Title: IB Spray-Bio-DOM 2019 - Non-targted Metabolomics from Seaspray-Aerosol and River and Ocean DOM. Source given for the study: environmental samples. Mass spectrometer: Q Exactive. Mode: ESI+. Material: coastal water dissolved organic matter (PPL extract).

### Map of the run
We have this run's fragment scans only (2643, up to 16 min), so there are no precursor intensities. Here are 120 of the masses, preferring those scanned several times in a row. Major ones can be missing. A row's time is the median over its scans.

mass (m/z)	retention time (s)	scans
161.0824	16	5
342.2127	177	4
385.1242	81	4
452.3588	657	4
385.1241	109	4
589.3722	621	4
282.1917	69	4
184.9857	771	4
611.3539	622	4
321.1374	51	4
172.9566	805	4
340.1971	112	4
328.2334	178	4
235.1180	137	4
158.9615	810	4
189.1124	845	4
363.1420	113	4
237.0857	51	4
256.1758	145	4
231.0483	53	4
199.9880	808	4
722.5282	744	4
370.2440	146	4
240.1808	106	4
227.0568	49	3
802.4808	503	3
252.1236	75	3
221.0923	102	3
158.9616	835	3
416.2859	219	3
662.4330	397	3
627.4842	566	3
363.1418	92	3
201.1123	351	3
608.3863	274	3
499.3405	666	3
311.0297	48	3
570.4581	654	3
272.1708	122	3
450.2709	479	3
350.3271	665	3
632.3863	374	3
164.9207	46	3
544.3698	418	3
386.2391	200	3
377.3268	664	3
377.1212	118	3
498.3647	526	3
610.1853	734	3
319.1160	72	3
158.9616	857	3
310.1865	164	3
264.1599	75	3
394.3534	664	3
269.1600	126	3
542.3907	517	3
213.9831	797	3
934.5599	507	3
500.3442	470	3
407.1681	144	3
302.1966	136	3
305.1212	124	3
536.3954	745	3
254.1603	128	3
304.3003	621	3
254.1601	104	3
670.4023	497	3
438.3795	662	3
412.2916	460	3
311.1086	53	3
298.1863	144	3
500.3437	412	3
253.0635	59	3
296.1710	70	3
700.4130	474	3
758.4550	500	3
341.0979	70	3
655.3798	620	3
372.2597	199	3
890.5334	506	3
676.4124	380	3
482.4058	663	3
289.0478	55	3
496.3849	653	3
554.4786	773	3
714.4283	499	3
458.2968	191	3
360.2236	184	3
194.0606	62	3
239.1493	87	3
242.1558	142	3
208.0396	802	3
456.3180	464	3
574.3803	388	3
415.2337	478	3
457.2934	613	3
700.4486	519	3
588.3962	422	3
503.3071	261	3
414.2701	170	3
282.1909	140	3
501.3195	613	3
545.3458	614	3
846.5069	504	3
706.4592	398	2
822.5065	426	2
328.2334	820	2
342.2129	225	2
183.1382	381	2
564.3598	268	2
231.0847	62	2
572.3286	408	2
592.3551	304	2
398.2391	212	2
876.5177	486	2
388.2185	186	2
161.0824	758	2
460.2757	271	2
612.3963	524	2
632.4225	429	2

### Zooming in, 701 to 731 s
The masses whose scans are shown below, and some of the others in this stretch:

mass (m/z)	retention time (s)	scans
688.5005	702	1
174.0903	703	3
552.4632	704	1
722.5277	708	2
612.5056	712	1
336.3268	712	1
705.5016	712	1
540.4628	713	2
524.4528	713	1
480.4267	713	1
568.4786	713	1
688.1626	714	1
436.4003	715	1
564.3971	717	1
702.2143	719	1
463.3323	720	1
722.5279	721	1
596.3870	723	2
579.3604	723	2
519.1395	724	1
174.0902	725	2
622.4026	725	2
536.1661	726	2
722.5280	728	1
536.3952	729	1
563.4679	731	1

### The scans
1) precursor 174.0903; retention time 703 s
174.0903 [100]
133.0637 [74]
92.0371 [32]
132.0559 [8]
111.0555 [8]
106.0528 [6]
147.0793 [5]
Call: Low-mass fragments fit 132.0559 C7H6N3+. No formula scored well. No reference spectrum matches.

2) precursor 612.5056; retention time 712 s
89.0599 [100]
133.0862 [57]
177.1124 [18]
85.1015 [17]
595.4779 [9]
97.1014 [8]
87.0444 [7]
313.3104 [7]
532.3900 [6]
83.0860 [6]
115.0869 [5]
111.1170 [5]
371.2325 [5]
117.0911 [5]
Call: Tentatively CCCCCCCCCCCCCCCCOCCOCCOCCOCCOCCOCCOCCOCCO or a related isomer (C32H66O9, [M+NH4]+). Class: Organooxygen compounds.
Fragment ions:
  595.4779 = C32H67O9+ loss of NH3
  313.3104 = C20H41O2+
  117.0911 = C6H13O2+
  111.1170 = C8H15+
  97.1014 = C7H13+
  87.0444 = C4H7O2+
  85.1015 = C6H13+
  83.0860 = C6H11+

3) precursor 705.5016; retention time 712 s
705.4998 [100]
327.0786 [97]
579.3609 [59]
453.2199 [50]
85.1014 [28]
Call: Tentative composition C45H70O4P+.
Chance of each structure for C45H69O4P [M+H]+:
  tris(2-nonylphenyl) phosphate, CCCCCCCCCc1ccccc1OP(=O)(Oc1ccccc1CCCCCCCCC)Oc1ccccc1CCCCCCCCC, p=9%
  tris[2-(7-methyloctyl)phenyl] phosphate, CC(C)CCCCCCc1ccccc1OP(=O)(Oc1ccccc1CCCCCCC(C)C)Oc1ccccc1CCCCCCC(C)C, p=7%
  tris(4-nonylphenyl) phosphate, CCCCCCCCCc1ccc(OP(=O)(Oc2ccc(CCCCCCCCC)cc2)Oc2ccc(CCCCCCCCC)cc2)cc1, p=7%
  CCCCCCC(C)(C)c1ccc(OP(=O)(Oc2ccc(C(C)(C)CCCCCC)cc2)Oc2ccc(C(C)(C)CCCCCC)cc2)cc1 (in silico), p=4%
  something else, p=73%
Fragment ions:
  705.4998 = C45H70O4P+ precursor
  579.3609 = C36H52O4P+
  453.2199 = C27H34O4P+
  327.0786 = C18H16O4P+
  85.1014 = C6H13+

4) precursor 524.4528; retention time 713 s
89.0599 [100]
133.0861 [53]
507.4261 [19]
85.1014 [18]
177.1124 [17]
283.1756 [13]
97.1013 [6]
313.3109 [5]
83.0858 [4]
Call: Tentatively CCCCCCCCCCCCCCCCOCCOCCOCCOCCOCCOCCO or a related isomer (C28H58O7, [M+NH4]+).
Fragment ions:
  507.4261 = C28H59O7+ loss of NH3
  283.1756 = C12H27O7+
  97.1013 = C7H13+
  85.1014 = C6H13+
  83.0858 = C6H11+

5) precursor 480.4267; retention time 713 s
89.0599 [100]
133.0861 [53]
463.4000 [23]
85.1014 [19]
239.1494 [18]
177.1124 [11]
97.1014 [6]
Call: Tentatively 2-[2-[2-[2-(2-hexadecoxyethoxy)ethoxy]ethoxy]ethoxy]ethanol, CCCCCCCCCCCCCCCCOCCOCCOCCOCCOCCO or a related isomer (C26H54O6, [M+NH4]+). Class: Organooxygen compounds.
Fragment ions:
  463.4000 = C26H55O6+ loss of NH3
  239.1494 = C10H23O6+
  97.1014 = C7H13+
  85.1014 = C6H13+

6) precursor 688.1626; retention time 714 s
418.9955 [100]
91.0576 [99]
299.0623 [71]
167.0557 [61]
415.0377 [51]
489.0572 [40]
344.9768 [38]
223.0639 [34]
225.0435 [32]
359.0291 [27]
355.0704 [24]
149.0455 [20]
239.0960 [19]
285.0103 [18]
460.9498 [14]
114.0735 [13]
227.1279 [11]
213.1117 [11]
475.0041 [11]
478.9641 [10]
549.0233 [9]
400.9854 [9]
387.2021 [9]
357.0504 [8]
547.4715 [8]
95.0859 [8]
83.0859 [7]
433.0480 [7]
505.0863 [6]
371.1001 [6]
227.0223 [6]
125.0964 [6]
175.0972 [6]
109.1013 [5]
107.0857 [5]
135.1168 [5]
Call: Reads as siloxane background ion.

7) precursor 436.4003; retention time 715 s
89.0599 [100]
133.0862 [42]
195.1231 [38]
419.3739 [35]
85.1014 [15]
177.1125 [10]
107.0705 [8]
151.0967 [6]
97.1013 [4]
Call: Likely 2-[2-[2-(2-hexadecoxyethoxy)ethoxy]ethoxy]ethanol, CCCCCCCCCCCCCCCCOCCOCCOCCOCCO or a close isomer (C24H50O5, [M+NH4]+).
Fragment ions:
  419.3739 = C24H51O5+ loss of NH3
  195.1231 = C8H19O5+
  151.0967 = C6H15O4+
  107.0705 = C4H11O3+
  97.1013 = C7H13+
  85.1014 = C6H13+

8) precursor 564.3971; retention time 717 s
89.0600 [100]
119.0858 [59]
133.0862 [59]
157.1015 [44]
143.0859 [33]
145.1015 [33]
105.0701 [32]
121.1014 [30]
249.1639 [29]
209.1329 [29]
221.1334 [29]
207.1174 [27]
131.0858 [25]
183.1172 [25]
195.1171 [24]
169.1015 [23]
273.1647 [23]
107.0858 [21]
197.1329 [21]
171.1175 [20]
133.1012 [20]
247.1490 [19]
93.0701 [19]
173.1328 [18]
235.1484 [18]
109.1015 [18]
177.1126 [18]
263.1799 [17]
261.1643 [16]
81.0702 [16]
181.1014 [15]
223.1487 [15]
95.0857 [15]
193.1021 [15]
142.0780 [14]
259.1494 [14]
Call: Low-mass fragments fit 173.1328 C13H17+, 171.1175 C13H15+, 169.1015 C13H13+, 157.1015 C12H13+, 145.1015 C11H13+, 143.0859 C11H11+, 131.0858 C10H11+, 121.1014 C9H13+, 119.0858 C9H11+, 109.1015 C8H13+, 107.0858 C8H11+, 105.0701 C8H9+, 95.0857 C7H11+, 93.0701 C7H9+, 89.0600 C4H9O2+, 81.0702 C6H9+. No formula scored well. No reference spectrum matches.

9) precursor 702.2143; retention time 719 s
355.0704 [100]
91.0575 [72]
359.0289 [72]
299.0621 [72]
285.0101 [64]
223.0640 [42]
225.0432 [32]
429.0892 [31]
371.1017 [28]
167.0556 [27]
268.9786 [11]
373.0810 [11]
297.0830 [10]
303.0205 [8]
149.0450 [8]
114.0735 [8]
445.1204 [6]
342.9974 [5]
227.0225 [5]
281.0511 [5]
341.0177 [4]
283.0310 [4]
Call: Reads as siloxane background ion.

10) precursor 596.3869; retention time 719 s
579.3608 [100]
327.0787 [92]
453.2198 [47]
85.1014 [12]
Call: Likely formula C36H51O4P ([M+NH4]+, ion C36H55NO4P+). Class: Organic phosphoric acids and derivatives.
Fragment ions:
  579.3608 = C36H52O4P+ loss of NH3
  453.2198 = C27H34O4P+
  327.0787 = C18H16O4P+
  85.1014 = C6H13+

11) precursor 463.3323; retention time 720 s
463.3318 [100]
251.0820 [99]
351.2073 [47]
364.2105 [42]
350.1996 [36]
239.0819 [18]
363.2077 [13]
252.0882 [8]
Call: Tentatively 1,4-bis(octylamino)anthracene-9,10-dione, CCCCCCCCNc1ccc(NCCCCCCCC)c2c1C(=O)c1ccccc1C2=O or a related isomer (C30H42N2O2, [M+H]+). Class: Anthracenes.
Chance of each structure for C30H42N2O2 [M+H]+:
  1,4-bis(octylamino)anthracene-9,10-dione, CCCCCCCCNc1ccc(NCCCCCCCC)c2c1C(=O)c1ccccc1C2=O, p=26%
  1,4-bis(2-ethylhexylamino)anthracene-9,10-dione, CCCCC(CC)CNc1ccc(NCC(CC)CCCC)c2c1C(=O)c1ccccc1C2=O, p=26%
  something else, p=48%
Fragment ions:
  463.3318 = C30H43N2O2+ precursor
  363.2077 = C23H27N2O2+
  351.2073 = C22H27N2O2+
  350.1996 = C22H26N2O2+•
  251.0820 = C15H11N2O2+
  239.0819 = C14H11N2O2+

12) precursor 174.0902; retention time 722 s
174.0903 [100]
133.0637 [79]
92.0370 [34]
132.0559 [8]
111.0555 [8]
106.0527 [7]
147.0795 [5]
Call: Low-mass fragments fit 132.0559 C7H6N3+. No formula scored well. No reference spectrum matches.

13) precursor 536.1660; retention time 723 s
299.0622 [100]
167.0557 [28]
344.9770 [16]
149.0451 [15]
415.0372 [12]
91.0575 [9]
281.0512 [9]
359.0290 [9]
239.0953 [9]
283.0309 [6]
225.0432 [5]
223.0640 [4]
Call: Reads as siloxane background ion.

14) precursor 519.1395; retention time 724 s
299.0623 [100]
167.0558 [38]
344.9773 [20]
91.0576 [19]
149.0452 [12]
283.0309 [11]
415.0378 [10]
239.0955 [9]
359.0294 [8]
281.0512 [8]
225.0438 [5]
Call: Reads as siloxane background ion.

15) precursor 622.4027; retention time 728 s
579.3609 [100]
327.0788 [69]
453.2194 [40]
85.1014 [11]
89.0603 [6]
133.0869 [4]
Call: Low-mass fragments fit 89.0603 C4H9O2+, 85.1014 C6H13+. Tentative formulas, best first: C38H57NO4P+ 0.17. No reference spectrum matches.

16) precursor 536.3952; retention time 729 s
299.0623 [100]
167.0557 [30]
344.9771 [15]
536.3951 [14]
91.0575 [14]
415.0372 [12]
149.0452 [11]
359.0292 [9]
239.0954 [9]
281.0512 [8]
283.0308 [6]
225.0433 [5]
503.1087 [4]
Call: Reads as siloxane background ion.

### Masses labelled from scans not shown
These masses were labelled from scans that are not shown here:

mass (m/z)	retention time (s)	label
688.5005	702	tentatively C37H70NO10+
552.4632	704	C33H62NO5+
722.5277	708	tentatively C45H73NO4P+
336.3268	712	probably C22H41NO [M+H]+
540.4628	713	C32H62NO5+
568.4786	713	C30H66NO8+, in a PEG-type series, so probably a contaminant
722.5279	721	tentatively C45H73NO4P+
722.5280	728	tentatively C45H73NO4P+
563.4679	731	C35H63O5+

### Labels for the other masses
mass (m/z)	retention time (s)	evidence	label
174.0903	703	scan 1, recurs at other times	unlabelled (perhaps background, or a peak's tail)
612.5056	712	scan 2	tentatively CCCCCCCCCCCCCCCCOCCOCCOCCOCCOCCOCCOCCOCCO or an isomer, C32H66O9 [M+NH4]+, usually a lab contaminant
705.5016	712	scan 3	tentatively C45H70O4P+
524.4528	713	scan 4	tentatively CCCCCCCCCCCCCCCCOCCOCCOCCOCCOCCOCCO or an isomer, C28H58O7 [M+NH4]+, usually a lab contaminant
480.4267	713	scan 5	tentatively 2-[2-[2-[2-(2-hexadecoxyethoxy)ethoxy]ethoxy]ethoxy]ethanol or an isomer, C26H54O6 [M+NH4]+, usually a lab contaminant
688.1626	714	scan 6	probably a siloxane background ion
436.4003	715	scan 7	likely 2-[2-[2-(2-hexadecoxyethoxy)ethoxy]ethoxy]ethanol or an isomer, C24H50O5 [M+NH4]+, usually a lab contaminant
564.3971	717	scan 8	unlabelled
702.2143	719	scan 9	probably a siloxane background ion
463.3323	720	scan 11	tentatively 1,4-bis(octylamino)anthracene-9,10-dione or an isomer, C30H42N2O2 [M+H]+, usually a lab contaminant
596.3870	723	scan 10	probably C36H51O4P [M+NH4]+
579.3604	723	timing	probably [M+H]+ of the molecule that gives 596.3870 (C36H51O4P)
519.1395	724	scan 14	probably a siloxane background ion
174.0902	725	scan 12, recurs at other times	unlabelled (perhaps background, or a peak's tail)
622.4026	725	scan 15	unlabelled
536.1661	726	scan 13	probably a siloxane background ion
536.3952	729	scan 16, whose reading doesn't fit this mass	unlabelled

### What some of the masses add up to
- At 723 s, 2 masses probably come from one molecule, C36H51O4P: 596.3870 [M+NH4]+ and 579.3604 [M+H]+.